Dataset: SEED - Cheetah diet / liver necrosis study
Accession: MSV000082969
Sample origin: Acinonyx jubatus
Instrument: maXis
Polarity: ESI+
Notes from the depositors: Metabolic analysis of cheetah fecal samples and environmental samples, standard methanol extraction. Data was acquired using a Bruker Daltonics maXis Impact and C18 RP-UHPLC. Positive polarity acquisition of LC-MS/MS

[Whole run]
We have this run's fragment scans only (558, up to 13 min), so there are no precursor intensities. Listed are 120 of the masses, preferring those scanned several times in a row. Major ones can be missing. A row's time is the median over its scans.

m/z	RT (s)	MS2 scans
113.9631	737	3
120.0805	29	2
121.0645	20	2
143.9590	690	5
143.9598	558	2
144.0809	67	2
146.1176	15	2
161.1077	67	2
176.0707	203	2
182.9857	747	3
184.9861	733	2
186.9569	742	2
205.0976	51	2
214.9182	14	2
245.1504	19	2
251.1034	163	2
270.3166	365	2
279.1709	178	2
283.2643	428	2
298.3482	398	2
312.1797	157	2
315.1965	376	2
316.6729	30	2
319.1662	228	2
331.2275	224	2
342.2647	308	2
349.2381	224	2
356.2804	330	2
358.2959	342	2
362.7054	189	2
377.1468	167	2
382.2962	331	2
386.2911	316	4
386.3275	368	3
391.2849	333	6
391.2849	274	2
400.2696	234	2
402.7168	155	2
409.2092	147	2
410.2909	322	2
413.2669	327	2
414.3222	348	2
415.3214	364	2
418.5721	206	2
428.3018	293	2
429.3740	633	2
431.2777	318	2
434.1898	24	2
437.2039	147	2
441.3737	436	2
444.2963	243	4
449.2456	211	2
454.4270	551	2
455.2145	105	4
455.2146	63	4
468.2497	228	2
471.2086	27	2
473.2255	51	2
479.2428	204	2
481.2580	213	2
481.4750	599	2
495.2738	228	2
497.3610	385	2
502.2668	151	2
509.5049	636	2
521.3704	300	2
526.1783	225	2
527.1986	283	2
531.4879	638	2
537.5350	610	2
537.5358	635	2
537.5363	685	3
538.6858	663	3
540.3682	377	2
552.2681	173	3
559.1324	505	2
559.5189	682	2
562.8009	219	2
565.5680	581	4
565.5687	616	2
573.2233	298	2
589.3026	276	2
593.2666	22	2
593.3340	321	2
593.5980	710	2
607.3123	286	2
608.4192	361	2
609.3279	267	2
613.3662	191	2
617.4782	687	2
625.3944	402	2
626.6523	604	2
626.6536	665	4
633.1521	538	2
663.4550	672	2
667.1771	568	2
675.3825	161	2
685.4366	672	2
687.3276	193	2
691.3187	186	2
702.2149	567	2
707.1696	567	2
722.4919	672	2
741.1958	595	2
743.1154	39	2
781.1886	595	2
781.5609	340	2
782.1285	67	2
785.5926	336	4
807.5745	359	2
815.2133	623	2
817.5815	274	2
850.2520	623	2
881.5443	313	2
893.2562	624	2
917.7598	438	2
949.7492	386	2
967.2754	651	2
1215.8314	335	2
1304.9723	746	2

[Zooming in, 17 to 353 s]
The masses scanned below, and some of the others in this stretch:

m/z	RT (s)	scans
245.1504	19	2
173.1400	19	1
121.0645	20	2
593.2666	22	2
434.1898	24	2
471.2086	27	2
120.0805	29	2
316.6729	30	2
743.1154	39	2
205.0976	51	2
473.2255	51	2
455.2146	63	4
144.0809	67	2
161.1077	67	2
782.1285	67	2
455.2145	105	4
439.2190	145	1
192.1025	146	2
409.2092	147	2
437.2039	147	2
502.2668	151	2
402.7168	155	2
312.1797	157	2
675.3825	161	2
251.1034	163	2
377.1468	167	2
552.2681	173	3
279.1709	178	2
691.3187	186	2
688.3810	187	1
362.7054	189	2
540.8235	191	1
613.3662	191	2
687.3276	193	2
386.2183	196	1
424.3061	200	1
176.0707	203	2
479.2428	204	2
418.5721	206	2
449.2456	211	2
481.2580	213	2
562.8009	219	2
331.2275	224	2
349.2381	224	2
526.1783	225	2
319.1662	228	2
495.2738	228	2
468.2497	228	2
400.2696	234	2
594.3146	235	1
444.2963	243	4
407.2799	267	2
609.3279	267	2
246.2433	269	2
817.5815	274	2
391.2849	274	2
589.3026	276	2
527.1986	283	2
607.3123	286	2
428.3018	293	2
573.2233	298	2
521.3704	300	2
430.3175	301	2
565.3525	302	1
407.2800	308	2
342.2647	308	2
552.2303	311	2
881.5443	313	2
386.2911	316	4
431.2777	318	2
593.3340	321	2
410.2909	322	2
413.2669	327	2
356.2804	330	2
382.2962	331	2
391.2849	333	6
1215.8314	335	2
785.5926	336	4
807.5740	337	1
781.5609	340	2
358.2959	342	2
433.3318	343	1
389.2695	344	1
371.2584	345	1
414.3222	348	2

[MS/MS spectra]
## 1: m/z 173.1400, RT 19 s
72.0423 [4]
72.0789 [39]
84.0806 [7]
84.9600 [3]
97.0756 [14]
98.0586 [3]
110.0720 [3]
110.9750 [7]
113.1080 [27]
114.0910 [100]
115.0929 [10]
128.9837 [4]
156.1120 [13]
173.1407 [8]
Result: C7H17N4O+; most likely C7H16N4O as [M+H]+. No structure assigned. Estimated probability 0.98.
Peak formulas, by exact mass:
- 173.1407 precursor
- 114.0910 C6H12NO+ (CH5N3 lost)
- 113.1080 C6H13N2+ (CH4N2O lost)
- 97.0756 C5H9N2+ (C2H8N2O lost)
- 84.0806 C5H10N+ (C2H7N3O lost)
Structure candidates for C7H16N4O [M+H]+, most likely first:
- Acetylagmatine, CC(=O)NCCCCNC(=N)N, p=29%
- something else, p=71%

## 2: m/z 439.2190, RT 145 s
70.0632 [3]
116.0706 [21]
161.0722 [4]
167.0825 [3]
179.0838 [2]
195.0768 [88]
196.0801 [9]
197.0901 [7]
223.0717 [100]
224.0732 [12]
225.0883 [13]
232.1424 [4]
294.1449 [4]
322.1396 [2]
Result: Tentative composition C20H31N4O7+. Estimated probability 0.67.
Peak formulas, by exact mass:
- 225.0883 C10H13N2O4+
- 223.0717 C10H11N2O4+
- 195.0768 C9H11N2O3+
- 116.0706 C5H10NO2+

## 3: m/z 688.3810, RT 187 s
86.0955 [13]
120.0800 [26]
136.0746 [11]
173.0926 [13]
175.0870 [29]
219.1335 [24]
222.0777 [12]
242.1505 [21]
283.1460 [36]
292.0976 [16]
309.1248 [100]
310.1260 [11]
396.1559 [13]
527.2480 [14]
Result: Fragments with one fitting formula: 120.0800 C8H10N+. Possible markers: 120.0800 (phenylalanine immonium).

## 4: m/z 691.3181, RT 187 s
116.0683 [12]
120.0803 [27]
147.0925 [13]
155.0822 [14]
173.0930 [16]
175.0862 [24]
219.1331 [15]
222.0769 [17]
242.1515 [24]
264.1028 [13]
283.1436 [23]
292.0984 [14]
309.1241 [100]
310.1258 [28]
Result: Tentative composition C33H47N4O12+. A better scan would help confirm this. Estimated probability 0.69.
Peak formulas, by exact mass:
- 309.1241 C18H17N2O3+
- 283.1436 C17H19N2O2+
- 264.1028 C17H14NO2+
- 222.0769 C11H12NO4+
- 219.1331 C9H19N2O4+
- 175.0862 C10H11N2O+
- 173.0930 C7H13N2O3+
- 155.0822 C7H11N2O2+
- 147.0925 C9H11N2+
- 120.0803 C8H10N+

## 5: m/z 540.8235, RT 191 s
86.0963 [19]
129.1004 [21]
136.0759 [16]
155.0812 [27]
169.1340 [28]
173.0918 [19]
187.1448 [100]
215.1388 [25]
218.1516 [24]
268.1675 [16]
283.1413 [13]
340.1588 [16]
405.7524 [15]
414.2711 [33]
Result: Fragments with one fitting formula: 173.0918 C7H13N2O3+, 169.1340 C9H17N2O+, 136.0759 C8H10NO+, 86.0963 C5H12N+. Possible markers: 136.0759 (tyrosine immonium), 86.0963 (leucine or isoleucine immonium).

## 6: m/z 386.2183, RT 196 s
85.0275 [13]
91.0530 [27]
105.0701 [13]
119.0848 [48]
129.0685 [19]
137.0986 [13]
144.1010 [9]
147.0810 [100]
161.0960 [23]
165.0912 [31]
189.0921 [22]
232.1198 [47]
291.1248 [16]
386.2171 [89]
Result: Ion formula C19H32NO7+; adduct and structure open. Estimated probability 0.91.
Peak formulas, by exact mass:
- 386.2171 precursor
- 189.0921 C12H13O2+
- 165.0912 C10H13O2+
- 161.0960 C11H13O+
- 147.0810 C10H11O+
- 144.1010 C7H14NO2+
- 119.0848 C9H11+
- 105.0701 C8H9+
- 85.0275 C4H5O2+

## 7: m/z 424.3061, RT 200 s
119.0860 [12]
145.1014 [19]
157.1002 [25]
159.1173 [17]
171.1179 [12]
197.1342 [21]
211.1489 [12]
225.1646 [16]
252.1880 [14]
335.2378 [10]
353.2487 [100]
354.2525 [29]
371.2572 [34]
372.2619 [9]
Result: C24H42NO5+; most likely C24H38O5 as [M+NH4]+. No structure assigned. Estimated probability 0.75. Class: Steroids and steroid derivatives.
Peak formulas, by exact mass:
- 371.2572 C24H35O3+ (2 H2O + NH3 lost)
- 353.2487 C24H33O2+
- 335.2378 C24H31O+
- 225.1646 C17H21+
- 211.1489 C16H19+
- 171.1179 C13H15+
- 159.1173 C12H15+
- 145.1014 C11H13+
- 119.0860 C9H11+

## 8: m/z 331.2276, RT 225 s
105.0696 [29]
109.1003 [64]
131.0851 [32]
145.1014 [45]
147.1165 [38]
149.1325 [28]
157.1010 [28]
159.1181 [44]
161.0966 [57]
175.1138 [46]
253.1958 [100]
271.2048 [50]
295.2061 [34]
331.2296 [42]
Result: Ion formula C21H31O3+; adduct and structure open. Estimated probability 1.00.
Peak formulas, by exact mass:
- 331.2296 precursor
- 295.2061 C21H27O+ (2 H2O lost)
- 271.2048 C19H27O+ (C2H4O2 lost)
- 253.1958 C19H25+ (C2H6O3 lost)
- 161.0966 C11H13O+
- 157.1010 C12H13+
- 149.1325 C11H17+
- 147.1165 C11H15+
- 145.1014 C11H13+
- 131.0851 C10H11+
- 109.1003 C8H13+
- 105.0696 C8H9+

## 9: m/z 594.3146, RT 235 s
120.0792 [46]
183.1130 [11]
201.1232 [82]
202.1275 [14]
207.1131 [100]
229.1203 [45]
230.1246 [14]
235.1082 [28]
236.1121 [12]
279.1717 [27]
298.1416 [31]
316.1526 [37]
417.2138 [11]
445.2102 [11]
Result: C28H44N5O9+; most likely C28H43N5O9 as [M+H]+. No structure assigned. Estimated probability 0.93. Class: Polypeptides.
Peak formulas, by exact mass:
- 279.1717 C15H23N2O3+
- 235.1082 C12H15N2O3+
- 229.1203 C13H15N3O+•
- 207.1131 C11H15N2O2+
- 201.1232 C9H17N2O3+
- 183.1130 C9H15N2O2+

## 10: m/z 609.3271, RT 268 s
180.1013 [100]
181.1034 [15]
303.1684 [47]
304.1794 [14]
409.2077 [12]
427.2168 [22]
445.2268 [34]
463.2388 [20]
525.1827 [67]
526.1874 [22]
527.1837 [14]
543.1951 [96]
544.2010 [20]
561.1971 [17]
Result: C33H45N4O7+; most likely C33H44N4O7 as [M+H]+. No structure assigned. Estimated probability 0.90. Class: Tetrapyrroles and derivatives.
Peak formulas, by exact mass:
- 463.2388 C31H31N2O2+
- 445.2268 C31H29N2O+
- 427.2168 C19H31N4O7+
- 409.2077 C19H29N4O6+
- 304.1794 C20H22N3+
- 180.1013 C10H14NO2+
Structure candidates for C33H44N4O7 [M+H]+, most likely first:
- CCC1=C(C)C(Cc2[nH]c(Cc3[nH]c(CC4NC(=O)C(C)=C4CCO)c(C)c3CCC(=O)O)c(CCC(=O)O)c2C)NC1=O, p=23%
- CC=C1C(=O)NC(Cc2[nH]c(Cc3[nH]c(=CC4NC(=O)C(C)C4CC)c(=CO)c3CCC(=O)O)c(CCC(=O)O)c2C)C1C, p=6%
- CCC1C(=O)NC(Cc2[nH]c(Cc3[nH]c(C=C4NC(=O)C(C)C4CC)c(C)c3CCC(=O)O)c(CCC(=O)O)c2C)C1=CO, p=5%
- something else, p=66%

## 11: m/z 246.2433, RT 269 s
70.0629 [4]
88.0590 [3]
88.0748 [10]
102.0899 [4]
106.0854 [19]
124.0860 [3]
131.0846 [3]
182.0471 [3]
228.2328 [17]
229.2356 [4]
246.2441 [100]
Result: Ion formula C14H32NO2+; adduct and structure open. Estimated probability 1.00.
Peak formulas, by exact mass:
- 246.2441 precursor
- 228.2328 C14H30NO+ (H2O lost)
- 106.0854 C4H12NO2+
- 88.0748 C4H10NO+
Structure candidates, most likely first:
- 2-[decyl(2-hydroxyethyl)amino]ethanol, CCCCCCCCCCN(CCO)CCO as [M+H]+, p=43%
- Myristic acid, CCCCCCCCCCCCCC(=O)O as [M+NH4]+, p=12%
- something else, p=45%

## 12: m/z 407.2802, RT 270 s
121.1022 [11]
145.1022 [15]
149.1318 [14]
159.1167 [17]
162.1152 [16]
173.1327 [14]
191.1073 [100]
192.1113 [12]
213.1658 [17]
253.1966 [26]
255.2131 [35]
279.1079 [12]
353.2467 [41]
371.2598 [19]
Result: Ion formula C24H39O5+; adduct and structure open. Estimated probability 0.96. Class: Steroids and steroid derivatives.
Peak formulas, by exact mass:
- 371.2598 C24H35O3+ (2 H2O lost)
- 353.2467 C24H33O2+ (3 H2O lost)
- 191.1073 C12H15O2+
- 173.1327 C13H17+
- 159.1167 C12H15+
- 149.1318 C11H17+
- 145.1022 C11H13+
- 121.1022 C9H13+

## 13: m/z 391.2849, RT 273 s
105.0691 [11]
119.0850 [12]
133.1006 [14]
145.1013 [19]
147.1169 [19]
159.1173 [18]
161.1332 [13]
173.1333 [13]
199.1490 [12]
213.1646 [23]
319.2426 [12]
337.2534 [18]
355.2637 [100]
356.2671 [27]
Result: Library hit: cholic acid; C24H40O5; [M+H-H2O]+; OC(=O)CCC(C)C1CCC2C3C(O)CC4CC(O)CCC4(C)C3CC(O)C12C. Ambiguous: Muricholic acid (CC(CCC(=O)O)C1CCC2C3C(O)C(O)C4CC(O)CCC4(C)C3CCC12C) fits too. Belongs to Lipids and lipid-like molecules / Steroids and steroid derivatives.
Peak formulas, by exact mass:
- 355.2637 C24H35O2+ (2 H2O lost)
- 337.2534 C24H33O+ (3 H2O lost)
- 319.2426 C24H31+
- 213.1646 C16H21+
- 199.1490 C15H19+
- 173.1333 C13H17+
- 161.1332 C12H17+
- 159.1173 C12H15+
- 147.1169 C11H15+
- 145.1013 C11H13+
- 133.1006 C10H13+
- 119.0850 C9H11+
- 105.0691 C8H9+

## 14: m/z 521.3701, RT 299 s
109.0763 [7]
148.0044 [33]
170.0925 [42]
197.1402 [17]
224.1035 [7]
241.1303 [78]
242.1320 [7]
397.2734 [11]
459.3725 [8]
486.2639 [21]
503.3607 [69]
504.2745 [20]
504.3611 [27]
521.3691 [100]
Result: C28H49N4O5+; most likely C28H48N4O5 as [M+H]+. No structure assigned. Estimated probability 0.93.
Peak formulas, by exact mass:
- 521.3691 precursor
- 503.3607 C28H47N4O4+ (H2O lost)
- 397.2734 C26H37O3+
- 241.1303 C10H17N4O3+
- 224.1035 C10H14N3O3+
- 197.1402 C9H17N4O+
- 170.0925 C7H12N3O2+
- 109.0763 C6H9N2+
Structure candidates for C28H48N4O5 [M+H]+, most likely first:
- CCCCCCC(O)CC=CCCCCCCCC(=O)NCCC(=O)NC(Cc1cncn1C)C(=O)O (in silico), p=16%
- something else, p=84%

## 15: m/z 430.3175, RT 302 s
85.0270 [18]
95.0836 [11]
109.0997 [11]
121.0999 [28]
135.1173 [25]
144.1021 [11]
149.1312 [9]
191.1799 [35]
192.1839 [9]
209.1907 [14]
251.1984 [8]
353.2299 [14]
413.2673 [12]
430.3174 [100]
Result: CAR 16:1;O2, C23H43NO6, [M+H]+; acylcarnitine by its class-specific fragments. The places of the oxygens and of any double bond are not determined.
Peak formulas, by exact mass:
- 430.3174 precursor
- 209.1907 C14H25O+
- 191.1799 C14H23+
- 144.1021 C7H14NO2+
- 135.1173 C10H15+

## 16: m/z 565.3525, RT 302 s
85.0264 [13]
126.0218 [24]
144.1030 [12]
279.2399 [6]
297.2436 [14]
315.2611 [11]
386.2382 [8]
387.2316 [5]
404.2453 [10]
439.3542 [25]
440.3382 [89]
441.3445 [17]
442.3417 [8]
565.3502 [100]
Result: C27H53N2O8S+; most likely C27H52N2O8S as [M+H]+. No structure assigned. Estimated probability 0.95.
Peak formulas, by exact mass:
- 565.3502 precursor
- 440.3382 C25H46NO5+
- 439.3542 C25H47N2O4+
- 404.2453 C20H38NO5S+
- 387.2316 C19H35N2O4S+
- 386.2382 C20H36NO4S+
- 297.2436 C18H33O3+
- 144.1030 C7H14NO2+
- 126.0218 C2H8NO3S+
Structure candidates for C27H52N2O8S [M+H]+, most likely first:
- C[N+](C)(C)CC(CC(=O)[O-])OC(=O)CCCCCCCCCCCCCCCCC(=O)NCCS(=O)(=O)O (in silico), p=22%
- something else, p=78%

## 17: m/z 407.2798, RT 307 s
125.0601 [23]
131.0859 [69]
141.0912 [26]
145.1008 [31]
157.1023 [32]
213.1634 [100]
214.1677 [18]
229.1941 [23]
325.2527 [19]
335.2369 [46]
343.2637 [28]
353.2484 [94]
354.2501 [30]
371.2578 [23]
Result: C24H39O5+; most likely C24H38O5 as [M+H]+. No structure assigned. Estimated probability 0.87. Class: Steroids and steroid derivatives.
Peak formulas, by exact mass:
- 371.2578 C24H35O3+ (2 H2O lost)
- 353.2484 C24H33O2+ (3 H2O lost)
- 343.2637 C23H35O2+ (CH2O2 + H2O lost)
- 335.2369 C24H31O+
- 325.2527 C23H33O+
- 229.1941 C17H25+
- 213.1634 C16H21+
- 145.1008 C11H13+
- 141.0912 C8H13O2+
- 131.0859 C10H11+
- 125.0601 C7H9O2+
Structure candidates for C24H38O5 [M+H]+, most likely first:
- CC(CCC(=O)O)C1CCC2C3C(=CC(O)C12C)C1(C)CCC(O)CC1CC3O, p=10%
- 3alpha,12beta-Dihydroxy-11-oxo-5beta-cholan-24-oic Acid, CC(CCC(=O)O)C1CCC2C3CCC4CC(O)CCC4(C)C3C(=O)C(O)C12C, p=6%
- CC(CCC(=O)O)C1CCC2C3C(O)CC4CC(O)CCC4(C)C3C(=O)CC12C, p=3%
- something else, p=81%

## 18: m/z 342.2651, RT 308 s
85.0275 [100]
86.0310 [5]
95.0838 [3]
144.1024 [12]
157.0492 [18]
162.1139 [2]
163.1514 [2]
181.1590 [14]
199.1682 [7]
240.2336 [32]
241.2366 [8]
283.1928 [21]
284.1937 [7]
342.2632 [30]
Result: acylcarnitine; CAR 12:1; C19H35NO4; [M+H]+.
Peak formulas, by exact mass:
- 342.2632 precursor
- 240.2336 C15H30NO+
- 199.1682 C12H23O2+
- 181.1590 C12H21O+
- 157.0492 C7H9O4+
- 144.1024 C7H14NO2+
- 85.0275 C4H5O2+

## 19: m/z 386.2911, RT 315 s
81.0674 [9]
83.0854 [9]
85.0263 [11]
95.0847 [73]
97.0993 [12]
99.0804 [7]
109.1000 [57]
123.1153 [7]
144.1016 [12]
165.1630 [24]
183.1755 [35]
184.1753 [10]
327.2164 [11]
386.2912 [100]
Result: C21H40NO5+; most likely C21H39NO5 as [M+H]+. No structure assigned. Estimated probability 0.85.
Peak formulas, by exact mass:
- 386.2912 precursor
- 327.2164 C18H31O5+ (C3H9N lost)
- 183.1755 C12H23O+
- 165.1630 C12H21+
- 144.1016 C7H14NO2+
- 99.0804 C6H11O+
- 95.0847 C7H11+
- 83.0854 C6H11+

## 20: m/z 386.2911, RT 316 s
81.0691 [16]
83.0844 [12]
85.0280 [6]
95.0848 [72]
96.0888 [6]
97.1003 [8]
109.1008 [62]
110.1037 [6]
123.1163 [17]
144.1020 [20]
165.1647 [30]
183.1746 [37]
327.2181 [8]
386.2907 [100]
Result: C21H40NO5+; most likely C21H39NO5 as [M+H]+. No structure assigned. Estimated probability 0.85.
Peak formulas, by exact mass:
- 386.2907 precursor
- 327.2181 C18H31O5+ (C3H9N lost)
- 183.1746 C12H23O+
- 165.1647 C12H21+
- 144.1020 C7H14NO2+
- 123.1163 C9H15+
- 109.1008 C8H13+
- 97.1003 C7H13+
- 95.0848 C7H11+
- 85.0280 C4H5O2+
- 81.0691 C6H9+

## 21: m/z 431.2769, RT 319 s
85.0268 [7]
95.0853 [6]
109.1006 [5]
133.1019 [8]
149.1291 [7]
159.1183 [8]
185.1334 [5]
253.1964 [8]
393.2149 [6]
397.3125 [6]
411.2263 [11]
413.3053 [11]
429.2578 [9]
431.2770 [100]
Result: Ion formula C24H40NaO5+; adduct and structure open. A better scan would help confirm this.

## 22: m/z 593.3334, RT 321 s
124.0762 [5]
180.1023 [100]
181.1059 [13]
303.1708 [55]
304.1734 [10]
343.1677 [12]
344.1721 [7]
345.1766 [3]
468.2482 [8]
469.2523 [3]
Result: Tentatively Urobilinogen, CCC1=C(C)C(Cc2[nH]c(Cc3[nH]c(CC4NC(=O)C(C)=C4CC)c(C)c3CCC(=O)O)c(CCC(=O)O)c2C)NC1=O (C33H44N4O6, [M+H]+). Estimated probability 0.65. Class: Tetrapyrroles and derivatives.
Peak formulas, by exact mass:
- 468.2482 C26H34N3O5+
- 303.1708 C17H23N2O3+
- 180.1023 C10H14NO2+
- 124.0762 C7H10NO+
Structure candidates for C33H44N4O6 [M+H]+, most likely first:
- Urobilinogen, CCC1=C(C)C(Cc2[nH]c(Cc3[nH]c(CC4NC(=O)C(C)=C4CC)c(C)c3CCC(=O)O)c(CCC(=O)O)c2C)NC1=O, p=65%
- CCC1=C(C)C(Cc2[nH]c(Cc3[nH]c(CC4NC(=O)C(CC)=C4C)c(C)c3CCC(=O)O)c(CCC(=O)O)c2C)NC1=O, p=6%
- something else, p=29%

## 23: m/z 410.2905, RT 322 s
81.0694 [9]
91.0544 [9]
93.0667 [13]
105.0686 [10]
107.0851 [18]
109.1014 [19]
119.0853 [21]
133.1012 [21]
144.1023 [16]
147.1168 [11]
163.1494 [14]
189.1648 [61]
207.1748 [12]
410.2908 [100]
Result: C23H40NO5+; most likely C23H39NO5 as [M+H]+. No structure assigned. Estimated probability 0.81.
Peak formulas, by exact mass:
- 410.2908 precursor
- 207.1748 C14H23O+
- 189.1648 C14H21+
- 147.1168 C11H15+
- 144.1023 C7H14NO2+
- 133.1012 C10H13+
- 119.0853 C9H11+
- 109.1014 C8H13+
- 107.0851 C8H11+
- 91.0544 C7H7+
- 81.0694 C6H9+

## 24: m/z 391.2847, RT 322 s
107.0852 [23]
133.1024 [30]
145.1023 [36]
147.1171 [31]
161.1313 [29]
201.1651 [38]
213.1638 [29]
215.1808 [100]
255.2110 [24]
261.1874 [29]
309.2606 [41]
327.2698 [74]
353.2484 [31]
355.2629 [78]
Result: C24H39O4+; most likely C24H38O4 as [M+H]+. No structure assigned.

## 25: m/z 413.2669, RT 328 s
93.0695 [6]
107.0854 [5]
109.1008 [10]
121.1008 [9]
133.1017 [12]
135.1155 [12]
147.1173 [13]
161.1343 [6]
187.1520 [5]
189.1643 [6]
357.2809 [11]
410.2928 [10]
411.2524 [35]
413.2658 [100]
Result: C24H38NaO4+; most likely C24H38O4 as [M+Na]+. No structure assigned. Estimated probability 0.76.
Peak formulas, by exact mass:
- 413.2658 precursor
- 189.1643 C14H21+
- 147.1173 C11H15+
- 133.1017 C10H13+
- 121.1008 C9H13+
- 109.1008 C8H13+
- 107.0854 C8H11+
- 93.0695 C7H9+

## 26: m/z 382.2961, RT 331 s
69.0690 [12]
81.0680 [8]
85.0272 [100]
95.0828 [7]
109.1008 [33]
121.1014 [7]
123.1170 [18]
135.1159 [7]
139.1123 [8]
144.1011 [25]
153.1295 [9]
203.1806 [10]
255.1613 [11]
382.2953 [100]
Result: Fragments are those of a acylcarnitine. Mass fits CAR 15:2, C22H39NO4, as [M+H]+. The chain is known only by its carbons and double bonds.
Peak formulas, by exact mass:
- 382.2953 precursor
- 203.1806 C15H23+
- 144.1011 C7H14NO2+
- 139.1123 C9H15O+
- 123.1170 C9H15+
- 121.1014 C9H13+
- 109.1008 C8H13+
- 69.0690 C5H9+

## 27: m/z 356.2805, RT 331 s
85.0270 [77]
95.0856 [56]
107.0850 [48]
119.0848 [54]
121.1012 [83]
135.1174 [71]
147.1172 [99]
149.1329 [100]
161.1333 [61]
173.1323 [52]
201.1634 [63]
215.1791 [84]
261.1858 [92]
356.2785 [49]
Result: acylcarnitine; CAR 13:1; C20H37NO4; [M+H]+.
Peak formulas, by exact mass:
- 356.2785 precursor
- 261.1858 C17H25O2+
- 173.1323 C13H17+
- 161.1333 C12H17+
- 149.1329 C11H17+
- 147.1172 C11H15+
- 135.1174 C10H15+
- 121.1012 C9H13+
- 119.0848 C9H11+
- 107.0850 C8H11+
- 95.0856 C7H11+

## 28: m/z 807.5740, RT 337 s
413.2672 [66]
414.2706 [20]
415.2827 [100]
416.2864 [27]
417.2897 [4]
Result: Ion formula C48H80NaO8+; adduct and structure open. Estimated probability 1.00. Class: Steroids and steroid derivatives.

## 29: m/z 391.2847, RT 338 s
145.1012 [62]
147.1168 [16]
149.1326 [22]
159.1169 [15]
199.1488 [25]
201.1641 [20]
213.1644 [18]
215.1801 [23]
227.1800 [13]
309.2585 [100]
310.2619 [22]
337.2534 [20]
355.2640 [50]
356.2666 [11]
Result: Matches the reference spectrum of 12-Ketolithocholic acid. Formula C24H38O4, ion [M+H]+, structure CC(CCC(=O)O)C1CCC2C3CCC4CC(O)CCC4(C)C3CC(=O)C12C. Class: Steroids and steroid derivatives.
Peak formulas, by exact mass:
- 355.2640 C24H35O2+ (2 H2O lost)
- 337.2534 C24H33O+ (3 H2O lost)
- 309.2585 C23H33+
- 227.1800 C17H23+
- 215.1801 C16H23+
- 213.1644 C16H21+
- 201.1641 C15H21+
- 199.1488 C15H19+
- 159.1169 C12H15+
- 149.1326 C11H17+
- 147.1168 C11H15+
- 145.1012 C11H13+

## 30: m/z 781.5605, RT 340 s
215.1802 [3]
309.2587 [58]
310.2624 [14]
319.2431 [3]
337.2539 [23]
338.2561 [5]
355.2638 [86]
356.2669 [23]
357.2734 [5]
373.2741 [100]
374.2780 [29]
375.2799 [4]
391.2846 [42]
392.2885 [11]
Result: Ion formula C48H77O8+; adduct and structure open. Estimated probability 1.00. Class: Steroids and steroid derivatives.
Peak formulas, by exact mass:
- 391.2846 C24H39O4+
- 373.2741 C24H37O3+
- 355.2638 C24H35O2+
- 337.2539 C24H33O+
- 309.2587 C23H33+

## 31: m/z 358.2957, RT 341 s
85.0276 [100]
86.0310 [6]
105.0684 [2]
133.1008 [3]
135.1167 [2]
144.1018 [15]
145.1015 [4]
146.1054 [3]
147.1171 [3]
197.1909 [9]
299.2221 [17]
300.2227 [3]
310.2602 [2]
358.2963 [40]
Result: acylcarnitine; CAR 13:0; C20H39NO4; [M+H]+. Branching and the place of the chain on the backbone are not determined.
Peak formulas, by exact mass:
- 358.2963 precursor
- 299.2221 C17H31O4+ (C3H9N lost)
- 197.1909 C13H25O+
- 145.1015 C11H13+
- 144.1018 C7H14NO2+
- 85.0276 C4H5O2+

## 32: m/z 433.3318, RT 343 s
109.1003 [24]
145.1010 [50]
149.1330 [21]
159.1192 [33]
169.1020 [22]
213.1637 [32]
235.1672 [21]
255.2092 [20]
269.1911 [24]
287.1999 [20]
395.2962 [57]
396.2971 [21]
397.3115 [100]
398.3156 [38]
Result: Ion formula C27H45O4+; adduct and structure open. Estimated probability 1.00. Class: Steroids and steroid derivatives.
Peak formulas, by exact mass:
- 397.3115 C27H41O2+ (2 H2O lost)
- 287.1999 C19H27O2+
- 213.1637 C16H21+
- 169.1020 C13H13+
- 149.1330 C11H17+
- 145.1010 C11H13+
- 109.1003 C8H13+

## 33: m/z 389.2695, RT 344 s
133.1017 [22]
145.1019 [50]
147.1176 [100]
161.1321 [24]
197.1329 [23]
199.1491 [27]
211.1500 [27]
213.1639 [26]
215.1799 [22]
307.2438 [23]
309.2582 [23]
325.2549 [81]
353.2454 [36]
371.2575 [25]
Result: Tentatively 3,12-Diketocholanic acid, CC(CCC(=O)O)C1CCC2C3CCC4CC(=O)CCC4(C)C3CC(=O)C12C (C24H36O4, [M+H]+). Estimated probability 0.68. Class: Steroids and steroid derivatives.
Peak formulas, by exact mass:
- 371.2575 C24H35O3+ (H2O lost)
- 309.2582 C23H33+ (CH4O4 lost)
- 307.2438 C23H31+
- 215.1799 C16H23+
- 213.1639 C16H21+
- 199.1491 C15H19+
- 197.1329 C15H17+
- 161.1321 C12H17+
- 147.1176 C11H15+
- 145.1019 C11H13+
- 133.1017 C10H13+
Structure candidates for C24H36O4 [M+H]+, most likely first:
- 3,12-Diketocholanic acid, CC(CCC(=O)O)C1CCC2C3CCC4CC(=O)CCC4(C)C3CC(=O)C12C, p=68%
- 7,12-Dioxo-5beta-cholan-24-oic acid, CC(CCC(=O)O)C1CCC2C3C(=O)CC4CCCCC4(C)C3CC(=O)C12C, p=3%
- something else, p=29%

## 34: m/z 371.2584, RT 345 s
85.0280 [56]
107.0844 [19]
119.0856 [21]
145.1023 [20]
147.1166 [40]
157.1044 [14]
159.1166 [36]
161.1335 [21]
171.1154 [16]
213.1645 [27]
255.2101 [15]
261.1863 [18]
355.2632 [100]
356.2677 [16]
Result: Comes out with scan 33, and together they fit one molecule, C24H36O4, as [M+H]+ there and [M+H-H2O]+ here. So this ion is probably C24H35O3+.
Peak formulas, by exact mass:
- 261.1863 C17H25O2+
- 255.2101 C19H27+
- 213.1645 C16H21+
- 161.1335 C12H17+
- 159.1166 C12H15+
- 147.1166 C11H15+
- 119.0856 C9H11+

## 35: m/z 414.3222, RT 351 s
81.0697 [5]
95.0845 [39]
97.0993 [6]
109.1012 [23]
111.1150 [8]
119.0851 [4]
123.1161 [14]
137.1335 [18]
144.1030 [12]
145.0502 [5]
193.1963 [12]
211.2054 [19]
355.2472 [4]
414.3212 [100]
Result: Tentative composition C23H44NO5+. A better scan would help confirm this. Estimated probability 0.86.
Peak formulas, by exact mass:
- 414.3212 precursor
- 355.2472 C20H35O5+ (C3H9N lost)
- 211.2054 C14H27O+
- 145.0502 C6H9O4+
- 137.1335 C10H17+
- 123.1161 C9H15+
- 119.0851 C9H11+
- 109.1012 C8H13+
- 81.0697 C6H9+

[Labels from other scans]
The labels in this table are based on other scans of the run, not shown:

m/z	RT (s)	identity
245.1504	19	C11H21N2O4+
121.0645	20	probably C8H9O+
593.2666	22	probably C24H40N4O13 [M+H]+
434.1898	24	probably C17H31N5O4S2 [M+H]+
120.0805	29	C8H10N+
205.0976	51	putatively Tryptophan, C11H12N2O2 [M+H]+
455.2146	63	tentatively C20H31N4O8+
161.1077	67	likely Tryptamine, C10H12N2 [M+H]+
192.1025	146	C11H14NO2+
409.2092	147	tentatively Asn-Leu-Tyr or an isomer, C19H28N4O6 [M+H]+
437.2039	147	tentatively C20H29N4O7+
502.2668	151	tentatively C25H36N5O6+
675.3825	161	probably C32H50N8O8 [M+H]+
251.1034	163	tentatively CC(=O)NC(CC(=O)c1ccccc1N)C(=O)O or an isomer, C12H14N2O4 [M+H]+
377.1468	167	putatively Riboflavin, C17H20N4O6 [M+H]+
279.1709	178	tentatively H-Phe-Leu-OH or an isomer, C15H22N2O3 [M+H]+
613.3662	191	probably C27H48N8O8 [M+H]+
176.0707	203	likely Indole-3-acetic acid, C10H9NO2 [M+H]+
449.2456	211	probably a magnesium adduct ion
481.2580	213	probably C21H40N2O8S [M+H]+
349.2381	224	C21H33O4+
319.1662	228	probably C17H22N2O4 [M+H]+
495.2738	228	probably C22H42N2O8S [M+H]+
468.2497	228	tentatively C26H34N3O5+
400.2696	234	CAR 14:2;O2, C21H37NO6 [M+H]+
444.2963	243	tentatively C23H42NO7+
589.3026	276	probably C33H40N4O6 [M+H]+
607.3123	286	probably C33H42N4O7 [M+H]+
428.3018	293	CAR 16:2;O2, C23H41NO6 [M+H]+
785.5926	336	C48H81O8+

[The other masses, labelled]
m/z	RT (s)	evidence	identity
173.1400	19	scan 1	probably C7H16N4O [M+H]+
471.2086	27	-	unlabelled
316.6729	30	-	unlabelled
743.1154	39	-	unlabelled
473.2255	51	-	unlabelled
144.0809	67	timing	probably [M+H-NH3]+ of the molecule that gives 161.1077 (likely Tryptamine)
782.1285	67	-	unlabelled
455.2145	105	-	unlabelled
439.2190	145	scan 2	tentatively C20H31N4O7+
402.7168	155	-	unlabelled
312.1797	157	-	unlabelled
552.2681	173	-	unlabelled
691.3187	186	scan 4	tentatively C33H47N4O12+
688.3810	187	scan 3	unlabelled
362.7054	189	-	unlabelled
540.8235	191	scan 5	unlabelled
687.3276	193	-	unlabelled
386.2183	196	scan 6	C19H32NO7+
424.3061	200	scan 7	probably C24H38O5 [M+NH4]+
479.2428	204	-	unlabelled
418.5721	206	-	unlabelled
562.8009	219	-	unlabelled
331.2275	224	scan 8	C21H31O3+
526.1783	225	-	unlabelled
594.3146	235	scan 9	probably C28H43N5O9 [M+H]+
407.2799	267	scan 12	C24H39O5+
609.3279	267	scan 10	probably C33H44N4O7 [M+H]+
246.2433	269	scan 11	C14H32NO2+
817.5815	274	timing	probably [2M+H]+ of the molecule that gives 391.2849 (putatively cholic acid or an isomer)
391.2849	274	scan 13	putatively cholic acid or an isomer, C24H40O5 [M+H-H2O]+
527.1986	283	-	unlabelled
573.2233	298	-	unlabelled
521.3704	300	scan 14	probably C28H48N4O5 [M+H]+
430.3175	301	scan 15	CAR 16:1;O2, C23H43NO6 [M+H]+
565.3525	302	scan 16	probably C27H52N2O8S [M+H]+
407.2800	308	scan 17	probably C24H38O5 [M+H]+
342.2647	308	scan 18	CAR 12:1, C19H35NO4 [M+H]+
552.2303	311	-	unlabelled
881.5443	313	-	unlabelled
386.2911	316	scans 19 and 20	probably C21H39NO5 [M+H]+
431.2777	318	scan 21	probably C24H40NaO5+
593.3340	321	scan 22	tentatively Urobilinogen, C33H44N4O6 [M+H]+
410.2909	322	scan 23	probably C23H39NO5 [M+H]+
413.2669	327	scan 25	probably C24H38O4 [M+Na]+
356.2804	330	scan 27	CAR 13:1, C20H37NO4 [M+H]+
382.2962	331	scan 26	CAR 15:2, C22H39NO4 [M+H]+
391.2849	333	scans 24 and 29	putatively 12-Ketolithocholic acid, C24H38O4 [M+H]+
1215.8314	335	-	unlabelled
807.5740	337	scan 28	C48H80NaO8+
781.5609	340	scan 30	C48H77O8+
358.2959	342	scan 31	CAR 13:0, C20H39NO4 [M+H]+
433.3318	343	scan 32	C27H45O4+
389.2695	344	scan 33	tentatively 3,12-Diketocholanic acid, C24H36O4 [M+H]+
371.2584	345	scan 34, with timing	probably [M+H-H2O]+ of the molecule that gives 389.2695 (tentatively 3,12-Diketocholanic acid)
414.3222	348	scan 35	tentatively C23H44NO5+

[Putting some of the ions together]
- At 67 s, 2 masses probably come from one molecule, likely Tryptamine (C10H12N2): 161.1077 [M+H]+ and 144.0809 [M+H-NH3]+.
- At 274 s, 2 masses probably come from one molecule, putatively cholic acid or an isomer (C24H40O5): 391.2849 [M+H-H2O]+ and 817.5815 [2M+H]+.
- At 344 s, 2 masses probably come from one molecule, tentatively 3,12-Diketocholanic acid (C24H36O4): 389.2695 [M+H]+ and 371.2584 [M+H-H2O]+.